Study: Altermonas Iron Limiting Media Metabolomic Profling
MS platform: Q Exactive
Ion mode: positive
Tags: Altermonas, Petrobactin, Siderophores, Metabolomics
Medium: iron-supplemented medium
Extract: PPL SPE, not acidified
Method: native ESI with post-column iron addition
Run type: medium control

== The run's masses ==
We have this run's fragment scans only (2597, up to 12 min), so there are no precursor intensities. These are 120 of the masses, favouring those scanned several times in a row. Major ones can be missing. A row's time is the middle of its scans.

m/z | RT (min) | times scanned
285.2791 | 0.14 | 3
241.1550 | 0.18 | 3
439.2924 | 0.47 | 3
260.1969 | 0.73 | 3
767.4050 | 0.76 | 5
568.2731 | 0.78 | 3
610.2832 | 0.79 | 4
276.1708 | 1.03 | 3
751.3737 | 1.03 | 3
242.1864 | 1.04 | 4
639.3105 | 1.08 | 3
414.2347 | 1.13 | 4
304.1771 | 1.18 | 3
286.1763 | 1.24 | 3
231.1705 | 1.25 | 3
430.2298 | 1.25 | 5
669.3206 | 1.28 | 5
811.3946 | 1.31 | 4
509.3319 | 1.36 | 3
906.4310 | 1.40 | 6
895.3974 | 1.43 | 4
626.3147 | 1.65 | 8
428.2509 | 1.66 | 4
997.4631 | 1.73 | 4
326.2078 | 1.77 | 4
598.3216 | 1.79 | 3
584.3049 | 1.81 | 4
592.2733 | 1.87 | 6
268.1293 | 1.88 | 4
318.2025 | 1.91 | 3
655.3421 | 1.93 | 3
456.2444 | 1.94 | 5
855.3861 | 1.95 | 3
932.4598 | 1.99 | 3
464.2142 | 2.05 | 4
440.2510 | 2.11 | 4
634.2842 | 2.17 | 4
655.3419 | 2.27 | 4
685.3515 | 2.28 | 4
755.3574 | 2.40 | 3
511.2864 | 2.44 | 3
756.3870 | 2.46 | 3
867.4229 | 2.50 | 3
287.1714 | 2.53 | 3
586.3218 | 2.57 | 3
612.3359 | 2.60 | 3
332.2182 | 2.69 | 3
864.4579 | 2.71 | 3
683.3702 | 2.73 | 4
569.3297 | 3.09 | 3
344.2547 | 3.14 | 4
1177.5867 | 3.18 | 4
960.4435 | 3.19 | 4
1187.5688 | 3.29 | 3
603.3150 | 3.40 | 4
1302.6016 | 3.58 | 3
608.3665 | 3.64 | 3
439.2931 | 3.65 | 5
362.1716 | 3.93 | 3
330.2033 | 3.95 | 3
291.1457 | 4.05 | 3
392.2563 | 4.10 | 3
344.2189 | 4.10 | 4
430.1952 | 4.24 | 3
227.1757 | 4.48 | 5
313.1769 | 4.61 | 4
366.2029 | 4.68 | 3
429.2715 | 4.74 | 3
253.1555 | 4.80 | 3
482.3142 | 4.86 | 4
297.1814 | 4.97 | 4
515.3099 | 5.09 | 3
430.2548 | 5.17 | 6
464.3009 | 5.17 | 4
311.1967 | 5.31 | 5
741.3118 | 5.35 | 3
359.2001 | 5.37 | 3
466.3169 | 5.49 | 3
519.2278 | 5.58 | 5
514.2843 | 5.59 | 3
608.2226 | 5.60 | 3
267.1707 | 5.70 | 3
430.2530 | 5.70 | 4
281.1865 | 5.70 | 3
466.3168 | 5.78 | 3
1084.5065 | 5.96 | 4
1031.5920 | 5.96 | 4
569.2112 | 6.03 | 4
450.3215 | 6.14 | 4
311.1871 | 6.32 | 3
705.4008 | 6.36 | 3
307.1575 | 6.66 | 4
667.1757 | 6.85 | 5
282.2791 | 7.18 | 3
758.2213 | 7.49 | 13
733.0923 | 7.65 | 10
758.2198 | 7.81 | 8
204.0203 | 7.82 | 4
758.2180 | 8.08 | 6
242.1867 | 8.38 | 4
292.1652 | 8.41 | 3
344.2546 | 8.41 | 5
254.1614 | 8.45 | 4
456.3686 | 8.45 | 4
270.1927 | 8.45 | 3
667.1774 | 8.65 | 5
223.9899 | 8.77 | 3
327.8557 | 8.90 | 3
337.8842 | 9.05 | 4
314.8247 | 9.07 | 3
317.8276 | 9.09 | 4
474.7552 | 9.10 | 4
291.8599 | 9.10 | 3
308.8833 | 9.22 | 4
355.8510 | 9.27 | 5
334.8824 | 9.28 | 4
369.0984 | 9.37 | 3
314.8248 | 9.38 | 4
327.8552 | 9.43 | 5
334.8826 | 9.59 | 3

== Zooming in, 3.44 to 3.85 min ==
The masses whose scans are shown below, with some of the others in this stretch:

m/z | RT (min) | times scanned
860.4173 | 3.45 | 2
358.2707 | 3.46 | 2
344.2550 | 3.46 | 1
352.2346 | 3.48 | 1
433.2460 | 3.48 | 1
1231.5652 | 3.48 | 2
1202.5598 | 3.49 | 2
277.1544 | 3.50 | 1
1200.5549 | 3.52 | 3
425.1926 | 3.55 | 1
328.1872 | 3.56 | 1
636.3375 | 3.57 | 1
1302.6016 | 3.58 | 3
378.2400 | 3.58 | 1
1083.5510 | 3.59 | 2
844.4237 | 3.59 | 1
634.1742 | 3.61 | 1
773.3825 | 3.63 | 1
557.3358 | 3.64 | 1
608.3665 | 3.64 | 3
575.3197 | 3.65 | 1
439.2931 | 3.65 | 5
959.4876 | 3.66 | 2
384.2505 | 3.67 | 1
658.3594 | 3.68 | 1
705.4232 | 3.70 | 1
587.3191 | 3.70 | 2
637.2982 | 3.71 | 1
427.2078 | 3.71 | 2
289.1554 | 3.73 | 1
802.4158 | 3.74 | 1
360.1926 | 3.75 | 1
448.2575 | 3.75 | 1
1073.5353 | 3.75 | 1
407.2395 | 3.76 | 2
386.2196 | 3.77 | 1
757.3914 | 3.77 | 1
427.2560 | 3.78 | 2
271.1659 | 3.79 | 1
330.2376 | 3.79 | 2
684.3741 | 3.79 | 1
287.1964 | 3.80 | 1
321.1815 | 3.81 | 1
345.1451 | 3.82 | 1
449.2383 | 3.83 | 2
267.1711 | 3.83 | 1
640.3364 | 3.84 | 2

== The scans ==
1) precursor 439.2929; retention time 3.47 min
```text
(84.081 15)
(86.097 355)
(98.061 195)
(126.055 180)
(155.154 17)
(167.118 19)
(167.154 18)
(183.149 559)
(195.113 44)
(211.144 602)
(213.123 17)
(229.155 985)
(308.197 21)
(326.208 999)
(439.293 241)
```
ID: C22H39N4O5+; most likely C22H38N4O5 as [M+H]+. No structure assigned. (p = 1.00).
Possible structures for C22H38N4O5 [M+H]+ (probability):
- CC(C)CC(N)C(=O)N1CCCC1C(=O)N1CCCC1C(=O)NC(CC(C)C)C(=O)O: 12%
- CCC(C)C(NC(=O)C1CCCN1C(=O)C1CCCN1C(=O)C(N)CC(C)C)C(=O)O (in silico): 7%
- CCC(C)C(N)C(=O)N1CCCC1C(=O)N1CCCC1C(=O)NC(C(=O)O)C(C)CC (in silico): 4%
- something else: 77%
Assigned peaks:
- 86.097 C5H12N+
- 98.061 C5H8NO+
- 126.055 C6H8NO2+
- 183.149 C10H19N2O+
- 195.113 C10H15N2O2+
- 211.144 C11H19N2O2+
- 229.155 C11H21N2O3+
- 326.208 C16H28N3O4+ (loss of C6H11NO)
- 439.293 precursor

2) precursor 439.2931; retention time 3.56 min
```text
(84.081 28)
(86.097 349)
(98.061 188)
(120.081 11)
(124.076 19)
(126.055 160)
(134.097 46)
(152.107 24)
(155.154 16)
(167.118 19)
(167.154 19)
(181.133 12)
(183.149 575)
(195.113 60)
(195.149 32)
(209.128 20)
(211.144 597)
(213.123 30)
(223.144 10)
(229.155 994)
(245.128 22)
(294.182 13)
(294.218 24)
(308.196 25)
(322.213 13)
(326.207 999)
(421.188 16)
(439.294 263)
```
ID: C22H39N4O5+; most likely C22H38N4O5 as [M+H]+. No structure assigned. (p = 0.97). Likely class: Polypeptides.
Possible structures for C22H38N4O5 [M+H]+ (probability):
- CC(C)CC(N)C(=O)N1CCCC1C(=O)N1CCCC1C(=O)NC(CC(C)C)C(=O)O: 9%
- CCC(C)C(N)C(=O)N1CCCC1C(=O)N1CCCC1C(=O)NC(CC(C)C)C(=O)O (in silico): 7%
- CCC(C)C(NC(=O)C1CCCN1C(=O)C1CCCN1C(=O)C(N)CC(C)C)C(=O)O (in silico): 4%
- CCC(C)C(N)C(=O)N1CCCC1C(=O)N1CCCC1C(=O)NC(C(=O)O)C(C)CC (in silico): 4%
- something else: 76%
Assigned peaks:
- 86.097 C5H12N+
- 98.061 C5H8NO+
- 126.055 C6H8NO2+
- 134.097 C9H12N+
- 183.149 C10H19N2O+
- 195.113 C10H15N2O2+
- 211.144 C11H19N2O2+
- 229.155 C11H21N2O3+
- 326.207 C16H28N3O4+ (loss of C6H11NO)
- 439.294 precursor

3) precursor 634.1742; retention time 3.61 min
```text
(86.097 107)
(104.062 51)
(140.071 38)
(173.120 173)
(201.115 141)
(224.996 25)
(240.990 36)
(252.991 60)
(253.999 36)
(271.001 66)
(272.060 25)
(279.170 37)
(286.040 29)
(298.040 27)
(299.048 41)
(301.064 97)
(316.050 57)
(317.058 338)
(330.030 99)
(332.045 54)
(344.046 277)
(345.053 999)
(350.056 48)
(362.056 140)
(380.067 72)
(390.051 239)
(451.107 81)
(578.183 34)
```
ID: Small ions: 86.097 C5H12N+. Ranked ion formulas (unconfirmed): C27H33NNaO15+, score 0.13. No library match.

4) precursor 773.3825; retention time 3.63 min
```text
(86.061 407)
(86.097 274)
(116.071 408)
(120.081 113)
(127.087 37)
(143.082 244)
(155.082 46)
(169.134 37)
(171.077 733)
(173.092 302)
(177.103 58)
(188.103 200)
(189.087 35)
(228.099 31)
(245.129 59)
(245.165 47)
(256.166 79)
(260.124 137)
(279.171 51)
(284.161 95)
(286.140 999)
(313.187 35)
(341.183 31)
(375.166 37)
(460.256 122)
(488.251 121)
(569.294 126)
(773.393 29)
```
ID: C36H53N8O11+; most likely C36H52N8O11 as [M+H]+. No structure assigned. (p = 0.92).
Assigned peaks:
- 86.061 C4H8NO+
- 86.097 C5H12N+
- 116.071 C5H10NO2+
- 120.081 C8H10N+
- 143.082 C6H11N2O2+
- 155.082 C7H11N2O2+
- 171.077 C7H11N2O3+
- 173.092 C7H13N2O3+
- 177.103 C10H13N2O+
- 188.103 C7H14N3O3+
- 245.129 C14H17N2O2+
- 245.165 C15H21N2O+
- 256.166 C12H22N3O3+
- 260.124 C10H18N3O5+
- 279.171 C15H23N2O3+
- 284.161 C13H22N3O4+
- 286.140 C12H20N3O5+

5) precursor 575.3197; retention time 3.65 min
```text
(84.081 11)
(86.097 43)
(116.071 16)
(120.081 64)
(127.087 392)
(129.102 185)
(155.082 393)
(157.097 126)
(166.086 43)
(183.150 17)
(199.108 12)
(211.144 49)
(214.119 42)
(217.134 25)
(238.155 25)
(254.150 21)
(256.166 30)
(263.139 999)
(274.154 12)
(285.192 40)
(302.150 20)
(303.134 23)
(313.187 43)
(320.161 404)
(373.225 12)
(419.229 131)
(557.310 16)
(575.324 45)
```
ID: C28H43N6O7+; most likely C28H42N6O7 as [M+H]+. No structure assigned. (p = 0.99).
Possible structures for C28H42N6O7 [M+H]+ (probability):
- CC(C)C(NC(=O)CN)C(=O)NC(C(=O)NCC(=O)N1CCCC1C(=O)NC(Cc1ccccc1)C(=O)O)C(C)C (in silico): 13%
- CC(C)C(N)C(=O)NCC(=O)NC(C(=O)NCC(=O)N1CCCC1C(=O)NC(Cc1ccccc1)C(=O)O)C(C)C (in silico): 4%
- something else: 83%
Assigned peaks:
- 86.097 C5H12N+
- 120.081 C8H10N+
- 127.087 C6H11N2O+
- 129.102 C6H13N2O+
- 155.082 C7H11N2O2+
- 157.097 C7H13N2O2+
- 166.086 C9H12NO2+
- 211.144 C11H19N2O2+
- 214.119 C9H16N3O3+
- 263.139 C14H19N2O3+
- 285.192 C13H25N4O3+
- 313.187 C14H25N4O4+
- 320.161 C16H22N3O4+
- 419.229 C21H31N4O5+ (loss of C7H12N2O2)
- 575.324 precursor

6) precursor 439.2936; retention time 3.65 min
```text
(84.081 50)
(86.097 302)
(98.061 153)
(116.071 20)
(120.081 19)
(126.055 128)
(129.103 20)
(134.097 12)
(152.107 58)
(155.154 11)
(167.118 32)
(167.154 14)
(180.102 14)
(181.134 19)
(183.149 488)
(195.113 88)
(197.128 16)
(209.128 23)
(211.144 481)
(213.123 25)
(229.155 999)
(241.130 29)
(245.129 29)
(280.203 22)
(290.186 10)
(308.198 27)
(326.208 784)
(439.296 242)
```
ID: C22H39N4O5+; most likely C22H38N4O5 as [M+H]+. No structure assigned. (p = 0.96).
Possible structures for C22H38N4O5 [M+H]+ (probability):
- CC(C)CC(N)C(=O)N1CCCC1C(=O)N1CCCC1C(=O)NC(CC(C)C)C(=O)O: 9%
- CCC(C)C(N)C(=O)N1CCCC1C(=O)N1CCCC1C(=O)NC(CC(C)C)C(=O)O (in silico): 7%
- CCC(C)C(NC(=O)C1CCCN1C(=O)C1CCCN1C(=O)C(N)CC(C)C)C(=O)O (in silico): 4%
- CCC(C)C(N)C(=O)N1CCCC1C(=O)N1CCCC1C(=O)NC(C(=O)O)C(C)CC (in silico): 4%
- something else: 76%
Assigned peaks:
- 84.081 C5H10N+
- 86.097 C5H12N+
- 98.061 C5H8NO+
- 126.055 C6H8NO2+
- 152.107 C9H14NO+
- 183.149 C10H19N2O+
- 195.113 C10H15N2O2+
- 211.144 C11H19N2O2+
- 229.155 C11H21N2O3+
- 326.208 C16H28N3O4+ (loss of C6H11NO)
- 439.296 precursor

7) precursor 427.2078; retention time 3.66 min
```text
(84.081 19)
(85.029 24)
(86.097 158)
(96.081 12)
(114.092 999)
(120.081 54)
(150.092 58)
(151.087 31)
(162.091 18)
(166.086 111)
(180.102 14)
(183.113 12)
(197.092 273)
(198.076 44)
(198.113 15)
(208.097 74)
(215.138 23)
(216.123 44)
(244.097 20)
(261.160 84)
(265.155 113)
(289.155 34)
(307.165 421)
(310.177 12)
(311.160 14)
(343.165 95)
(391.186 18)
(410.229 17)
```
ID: C20H31N2O8+; most likely C20H30N2O8 as [M+H]+. No structure assigned. (p = 0.90).
Assigned peaks:
- 86.097 C5H12N+
- 114.092 C6H12NO+
- 120.081 C8H10N+
- 150.092 C9H12NO+
- 166.086 C9H12NO2+
- 197.092 C9H13N2O3+
- 198.076 C9H12NO4+
- 208.097 C11H14NO3+
- 216.123 C10H18NO4+
- 261.160 C15H21N2O2+ (loss of C5H10O6)
- 265.155 C14H21N2O3+ (loss of C6H10O5)
- 307.165 C16H23N2O4+ (loss of C4H8O4)
- 343.165 C19H23N2O4+

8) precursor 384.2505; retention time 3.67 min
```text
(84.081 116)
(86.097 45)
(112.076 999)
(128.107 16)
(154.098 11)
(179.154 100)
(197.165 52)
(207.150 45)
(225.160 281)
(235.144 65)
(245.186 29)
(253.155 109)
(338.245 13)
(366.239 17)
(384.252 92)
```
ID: C19H34N3O5+; most likely C19H33N3O5 as [M+H]+. No structure assigned. (p = 0.97).
Assigned peaks:
- 84.081 C5H10N+
- 86.097 C5H12N+
- 112.076 C6H10NO+
- 179.154 C11H19N2+
- 197.165 C11H21N2O+ (loss of C8H13NO4)
- 207.150 C12H19N2O+ (loss of C7H15NO4)
- 225.160 C12H21N2O2+ (loss of C7H13NO3)
- 235.144 C13H19N2O2+ (loss of C6H15NO3)
- 253.155 C13H21N2O3+ (loss of C6H13NO2)
- 384.252 precursor

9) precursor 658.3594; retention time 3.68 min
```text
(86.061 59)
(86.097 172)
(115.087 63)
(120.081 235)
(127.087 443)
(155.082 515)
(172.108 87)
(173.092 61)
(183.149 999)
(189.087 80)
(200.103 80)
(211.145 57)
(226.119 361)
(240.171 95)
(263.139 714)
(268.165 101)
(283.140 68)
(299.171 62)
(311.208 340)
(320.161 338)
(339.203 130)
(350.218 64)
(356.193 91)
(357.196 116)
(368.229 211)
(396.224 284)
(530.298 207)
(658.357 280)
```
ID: C32H48N7O8+; most likely C32H47N7O8 as [M+H]+. No structure assigned. (p = 0.99). Likely class: Polypeptides.
Assigned peaks:
- 86.061 C4H8NO+
- 86.097 C5H12N+
- 115.087 C5H11N2O+
- 120.081 C8H10N+
- 127.087 C6H11N2O+
- 155.082 C7H11N2O2+
- 172.108 C7H14N3O2+
- 173.092 C7H13N2O3+
- 183.149 C10H19N2O+
- 189.087 C7H13N2O4+
- 200.103 C8H14N3O3+
- 211.145 C11H19N2O2+
- 226.119 C10H16N3O3+
- 240.171 C12H22N3O2+
- 263.139 C14H19N2O3+
- 268.165 C13H22N3O3+
- 320.161 C16H22N3O4+
- 356.193 C15H26N5O5+
- 357.196 C24H25N2O+
- 396.224 C18H30N5O5+
- 530.298 C27H40N5O6+ (loss of C5H8N2O2)
- 658.357 precursor

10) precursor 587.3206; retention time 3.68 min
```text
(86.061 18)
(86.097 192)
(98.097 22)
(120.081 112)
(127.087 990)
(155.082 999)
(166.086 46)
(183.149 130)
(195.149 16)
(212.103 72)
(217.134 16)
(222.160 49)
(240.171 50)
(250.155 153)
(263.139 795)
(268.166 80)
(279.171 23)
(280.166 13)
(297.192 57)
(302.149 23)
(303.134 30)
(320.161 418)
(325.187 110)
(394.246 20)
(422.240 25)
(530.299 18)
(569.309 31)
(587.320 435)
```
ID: C29H43N6O7+; most likely C29H42N6O7 as [M+H]+. No structure assigned. (p = 0.99).
Possible structures for C29H42N6O7 [M+H]+ (probability):
- CC(C)CC(NC(=O)C1CCCN1C(=O)CN)C(=O)NCC(=O)N1CCCC1C(=O)NC(Cc1ccccc1)C(=O)O (in silico): 12%
- something else: 88%
Assigned peaks:
- 86.097 C5H12N+
- 120.081 C8H10N+
- 127.087 C6H11N2O+
- 155.082 C7H11N2O2+
- 166.086 C9H12NO2+
- 183.149 C10H19N2O+
- 212.103 C9H14N3O3+
- 222.160 C12H20N3O+
- 240.171 C12H22N3O2+
- 250.155 C13H20N3O2+
- 263.139 C14H19N2O3+
- 268.166 C13H22N3O3+
- 320.161 C16H22N3O4+
- 325.187 C15H25N4O4+
- 587.320 precursor

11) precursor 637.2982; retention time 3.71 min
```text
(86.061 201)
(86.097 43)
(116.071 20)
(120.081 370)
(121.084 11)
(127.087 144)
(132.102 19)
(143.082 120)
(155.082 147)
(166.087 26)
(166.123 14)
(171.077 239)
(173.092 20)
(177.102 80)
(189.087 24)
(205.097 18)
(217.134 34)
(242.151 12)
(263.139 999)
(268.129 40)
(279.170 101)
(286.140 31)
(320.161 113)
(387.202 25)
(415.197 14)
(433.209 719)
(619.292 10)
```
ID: C32H41N6O8+; most likely C32H40N6O8 as [M+H]+. No structure assigned. (p = 0.92).
Possible structures for C32H40N6O8 [M+H]+ (probability):
- NCC(=O)NC(Cc1ccccc1)C(=O)N1CC(O)CC1C(=O)NCC(=O)N1CCCC1C(=O)NC(Cc1ccccc1)C(=O)O (in silico): 16%
- something else: 84%
Assigned peaks:
- 86.061 C4H8NO+
- 86.097 C5H12N+
- 120.081 C8H10N+
- 127.087 C6H11N2O+
- 143.082 C6H11N2O2+
- 155.082 C7H11N2O2+
- 171.077 C7H11N2O3+
- 177.102 C10H13N2O+
- 263.139 C14H19N2O3+
- 268.129 C12H18N3O4+
- 279.170 C15H23N2O3+
- 320.161 C16H22N3O4+
- 433.209 C21H29N4O6+

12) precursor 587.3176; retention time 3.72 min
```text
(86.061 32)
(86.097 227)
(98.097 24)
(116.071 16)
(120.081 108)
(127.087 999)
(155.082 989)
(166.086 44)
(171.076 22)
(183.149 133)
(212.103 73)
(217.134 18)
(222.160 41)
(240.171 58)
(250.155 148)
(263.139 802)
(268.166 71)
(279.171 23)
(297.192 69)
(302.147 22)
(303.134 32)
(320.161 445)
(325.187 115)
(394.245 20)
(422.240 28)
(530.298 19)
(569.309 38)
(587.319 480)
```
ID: C29H43N6O7+; most likely C29H42N6O7 as [M+H]+. No structure assigned. (p = 0.99).
Possible structures for C29H42N6O7 [M+H]+ (probability):
- CC(C)CC(NC(=O)C1CCCN1C(=O)CN)C(=O)NCC(=O)N1CCCC1C(=O)NC(Cc1ccccc1)C(=O)O (in silico): 12%
- something else: 88%
Assigned peaks:
- 86.097 C5H12N+
- 120.081 C8H10N+
- 127.087 C6H11N2O+
- 155.082 C7H11N2O2+
- 166.086 C9H12NO2+
- 183.149 C10H19N2O+
- 212.103 C9H14N3O3+
- 222.160 C12H20N3O+
- 240.171 C12H22N3O2+
- 250.155 C13H20N3O2+
- 263.139 C14H19N2O3+
- 268.166 C13H22N3O3+
- 320.161 C16H22N3O4+
- 325.187 C15H25N4O4+
- 587.319 precursor

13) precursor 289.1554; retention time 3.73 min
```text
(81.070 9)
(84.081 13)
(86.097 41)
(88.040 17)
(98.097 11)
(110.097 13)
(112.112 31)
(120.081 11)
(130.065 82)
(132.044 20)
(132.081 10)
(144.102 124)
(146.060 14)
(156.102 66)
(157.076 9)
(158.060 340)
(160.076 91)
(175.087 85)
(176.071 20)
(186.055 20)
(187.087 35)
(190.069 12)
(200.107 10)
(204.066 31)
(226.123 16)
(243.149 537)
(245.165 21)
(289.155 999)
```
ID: C16H21N2O3+; most likely C16H20N2O3 as [M+H]+. No structure assigned. (p = 0.82).
Assigned peaks:
- 86.097 C5H12N+
- 112.112 C7H14N+ (loss of C9H7NO3)
- 130.065 C9H8N+ (loss of C7H13NO3)
- 144.102 C7H14NO2+ (loss of C9H7NO)
- 156.102 C8H14NO2+ (loss of C8H7NO)
- 158.060 C10H8NO+ (loss of C6H13NO2)
- 160.076 C10H10NO+ (loss of C6H11NO2)
- 175.087 C10H11N2O+ (loss of C6H10O2)
- 187.087 C11H11N2O+ (loss of C5H10O2)
- 204.066 C11H10NO3+ (loss of C5H11N)
- 243.149 C15H19N2O+ (loss of CH2O2)
- 289.155 precursor

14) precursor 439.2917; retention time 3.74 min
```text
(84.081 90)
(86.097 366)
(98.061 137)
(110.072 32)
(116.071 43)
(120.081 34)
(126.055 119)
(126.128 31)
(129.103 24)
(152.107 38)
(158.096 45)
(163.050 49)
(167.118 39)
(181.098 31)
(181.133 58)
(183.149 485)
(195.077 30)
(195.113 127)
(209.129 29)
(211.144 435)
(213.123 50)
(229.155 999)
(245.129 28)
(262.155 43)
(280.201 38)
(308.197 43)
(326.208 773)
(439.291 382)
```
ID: C22H39N4O5+; most likely C22H38N4O5 as [M+H]+. No structure assigned. (p = 0.98).
Possible structures for C22H38N4O5 [M+H]+ (probability):
- CC(C)CC(N)C(=O)N1CCCC1C(=O)N1CCCC1C(=O)NC(CC(C)C)C(=O)O: 12%
- CCC(C)C(NC(=O)C1CCCN1C(=O)C1CCCN1C(=O)C(N)CC(C)C)C(=O)O (in silico): 7%
- CCC(C)C(N)C(=O)N1CCCC1C(=O)N1CCCC1C(=O)NC(C(=O)O)C(C)CC (in silico): 4%
- something else: 77%
Assigned peaks:
- 84.081 C5H10N+
- 86.097 C5H12N+
- 98.061 C5H8NO+
- 116.071 C5H10NO2+
- 126.055 C6H8NO2+
- 158.096 C11H12N+
- 163.050 C8H7N2O2+
- 181.133 C10H17N2O+
- 183.149 C10H19N2O+
- 195.113 C10H15N2O2+
- 211.144 C11H19N2O2+
- 213.123 C10H17N2O3+
- 229.155 C11H21N2O3+
- 262.155 C14H20N3O2+ (loss of C8H19NO3)
- 308.197 C16H26N3O3+ (loss of C6H13NO2)
- 326.208 C16H28N3O4+ (loss of C6H11NO)
- 439.291 precursor

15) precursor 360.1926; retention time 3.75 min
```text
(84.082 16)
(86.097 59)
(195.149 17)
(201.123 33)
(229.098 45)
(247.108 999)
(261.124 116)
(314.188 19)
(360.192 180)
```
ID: Ion C19H26N3O4+; neutral C19H25N3O4, RDBE 9; structure open.
Assigned peaks:
- 86.097 C5H12N+
- 229.098 C13H13N2O2+ (loss of C6H13NO2)
- 247.108 C13H15N2O3+ (loss of C6H11NO)
- 261.124 C14H17N2O3+ (loss of C5H9NO)
- 360.192 precursor

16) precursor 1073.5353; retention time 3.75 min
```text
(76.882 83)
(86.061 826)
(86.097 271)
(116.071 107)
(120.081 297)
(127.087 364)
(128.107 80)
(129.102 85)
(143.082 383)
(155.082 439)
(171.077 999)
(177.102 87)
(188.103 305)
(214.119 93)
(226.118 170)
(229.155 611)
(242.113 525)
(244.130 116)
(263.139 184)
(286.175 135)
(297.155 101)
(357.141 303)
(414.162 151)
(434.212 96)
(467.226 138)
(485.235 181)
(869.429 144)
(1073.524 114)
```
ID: Small ions: 171.077 C7H11N2O3+, 155.082 C7H11N2O2+, 143.082 C6H11N2O2+, 129.102 C6H13N2O+, 128.107 C7H14NO+, 127.087 C6H11N2O+, 120.081 C8H10N+, 116.071 C5H10NO2+, 86.061 C4H8NO+. Often a marker: 120.081 (phenylalanine immonium); isomers are possible. No formula scored well. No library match.

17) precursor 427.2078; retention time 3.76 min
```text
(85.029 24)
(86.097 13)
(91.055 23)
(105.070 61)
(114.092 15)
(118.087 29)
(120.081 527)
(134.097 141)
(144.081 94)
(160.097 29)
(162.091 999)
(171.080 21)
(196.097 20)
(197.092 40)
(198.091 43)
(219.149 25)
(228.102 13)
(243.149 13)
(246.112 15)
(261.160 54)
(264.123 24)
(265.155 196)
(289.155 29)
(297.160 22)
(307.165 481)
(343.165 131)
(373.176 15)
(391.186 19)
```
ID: C20H31N2O8+; most likely C20H30N2O8 as [M+H]+. No structure assigned. (p = 0.97). Likely class: Carboxylic acids and derivatives.
Assigned peaks:
- 105.070 C8H9+
- 120.081 C8H10N+
- 134.097 C9H12N+
- 144.081 C10H10N+
- 162.091 C10H12NO+
- 197.092 C9H13N2O3+
- 198.091 C13H12NO+
- 261.160 C15H21N2O2+ (loss of C5H10O6)
- 265.155 C14H21N2O3+ (loss of C6H10O5)
- 307.165 C16H23N2O4+ (loss of C4H8O4)
- 343.165 C19H23N2O4+

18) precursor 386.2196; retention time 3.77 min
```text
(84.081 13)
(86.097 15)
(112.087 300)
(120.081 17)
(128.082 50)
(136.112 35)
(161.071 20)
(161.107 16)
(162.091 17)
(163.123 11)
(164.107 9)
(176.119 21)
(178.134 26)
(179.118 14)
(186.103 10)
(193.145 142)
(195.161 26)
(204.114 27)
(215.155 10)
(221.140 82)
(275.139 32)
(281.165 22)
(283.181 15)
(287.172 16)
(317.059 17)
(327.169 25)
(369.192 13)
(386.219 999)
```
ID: C20H28N5O3+; most likely C20H27N5O3 as [M+H]+. No structure assigned. (p = 0.75).
Assigned peaks:
- 84.081 C5H10N+
- 86.097 C5H12N+
- 112.087 C5H10N3+
- 120.081 C8H10N+
- 128.082 C5H10N3O+
- 136.112 C9H14N+
- 161.071 C9H9N2O+
- 161.107 C10H13N2+
- 162.091 C10H12NO+
- 176.119 C10H14N3+
- 178.134 C10H16N3+
- 179.118 C10H15N2O+
- 193.145 C10H17N4+ (loss of C10H11NO3)
- 195.161 C10H19N4+ (loss of C10H9NO3)
- 204.114 C11H14N3O+ (loss of C9H14N2O2)
- 275.139 C15H19N2O3+ (loss of C5H9N3)
- 281.165 C18H21N2O+ (loss of C2H7N3O2)
- 283.181 C18H23N2O+ (loss of C2H5N3O2)
- 369.192 C20H25N4O3+ (loss of NH3)
- 386.219 precursor

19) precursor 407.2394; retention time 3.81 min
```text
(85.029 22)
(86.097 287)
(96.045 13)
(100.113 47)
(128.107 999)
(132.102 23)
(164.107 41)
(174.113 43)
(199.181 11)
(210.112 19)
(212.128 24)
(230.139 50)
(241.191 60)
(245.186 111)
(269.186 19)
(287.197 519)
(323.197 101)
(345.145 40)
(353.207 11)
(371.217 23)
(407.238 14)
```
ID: Neutral losses: C6H10O5 to 245.186. Ranked ion formulas (unconfirmed): C18H35N2O8+, score 0.56. Assuming C18H35N2O8+: fragment formulas: 323.197 C17H27N2O4+, 287.197 C14H27N2O4+, 245.186 C12H25N2O3+, 241.191 C13H25N2O2+, 230.139 C11H20NO4+, 174.113 C8H16NO3+, 164.107 C10H14NO+, 128.107 C7H14NO+, 100.113 C6H14N+, 86.097 C5H12N+. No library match.

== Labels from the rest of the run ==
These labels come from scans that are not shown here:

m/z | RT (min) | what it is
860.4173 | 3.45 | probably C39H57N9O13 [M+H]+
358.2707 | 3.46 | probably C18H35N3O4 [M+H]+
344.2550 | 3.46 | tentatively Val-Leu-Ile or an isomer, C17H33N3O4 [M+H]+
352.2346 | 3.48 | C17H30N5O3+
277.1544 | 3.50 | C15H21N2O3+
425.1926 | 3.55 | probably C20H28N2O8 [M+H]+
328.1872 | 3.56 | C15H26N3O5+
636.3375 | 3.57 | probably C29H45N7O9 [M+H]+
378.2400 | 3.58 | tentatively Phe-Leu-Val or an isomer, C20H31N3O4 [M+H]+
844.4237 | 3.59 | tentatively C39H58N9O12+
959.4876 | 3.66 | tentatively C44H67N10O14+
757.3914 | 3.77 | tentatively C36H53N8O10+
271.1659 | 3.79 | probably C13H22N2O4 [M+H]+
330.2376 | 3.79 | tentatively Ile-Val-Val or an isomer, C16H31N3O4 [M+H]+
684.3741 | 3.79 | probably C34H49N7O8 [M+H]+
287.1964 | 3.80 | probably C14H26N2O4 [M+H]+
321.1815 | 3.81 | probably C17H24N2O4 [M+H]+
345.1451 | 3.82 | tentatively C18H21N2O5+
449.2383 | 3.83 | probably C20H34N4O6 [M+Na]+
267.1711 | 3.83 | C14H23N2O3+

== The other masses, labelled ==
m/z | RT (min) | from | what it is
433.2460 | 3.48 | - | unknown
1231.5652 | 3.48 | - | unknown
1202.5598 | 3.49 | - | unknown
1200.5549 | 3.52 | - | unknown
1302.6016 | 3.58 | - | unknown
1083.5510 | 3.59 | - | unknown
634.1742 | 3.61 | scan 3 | unknown
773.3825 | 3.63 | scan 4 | probably C36H52N8O11 [M+H]+
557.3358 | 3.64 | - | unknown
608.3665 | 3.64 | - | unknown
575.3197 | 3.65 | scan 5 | probably C28H42N6O7 [M+H]+
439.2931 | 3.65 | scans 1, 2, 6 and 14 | probably C22H38N4O5 [M+H]+
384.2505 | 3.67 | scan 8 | probably C19H33N3O5 [M+H]+
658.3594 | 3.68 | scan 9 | probably C32H47N7O8 [M+H]+
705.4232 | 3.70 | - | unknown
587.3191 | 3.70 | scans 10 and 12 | probably C29H42N6O7 [M+H]+
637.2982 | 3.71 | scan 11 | probably C32H40N6O8 [M+H]+
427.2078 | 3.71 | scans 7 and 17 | probably C20H30N2O8 [M+H]+
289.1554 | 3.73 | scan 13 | probably C16H20N2O3 [M+H]+
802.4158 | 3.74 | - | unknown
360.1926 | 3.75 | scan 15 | C19H26N3O4+
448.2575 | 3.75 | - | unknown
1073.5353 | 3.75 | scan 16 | unknown
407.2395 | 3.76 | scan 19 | unknown
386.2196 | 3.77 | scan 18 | probably C20H27N5O3 [M+H]+
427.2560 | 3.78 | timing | probably [M+H]+ of the molecule that gives 449.2383 (C20H34N4O6)
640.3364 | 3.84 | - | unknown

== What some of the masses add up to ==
- At 3.83 min, 2 masses probably come from one molecule, C20H34N4O6: 449.2383 [M+Na]+ and 427.2560 [M+H]+.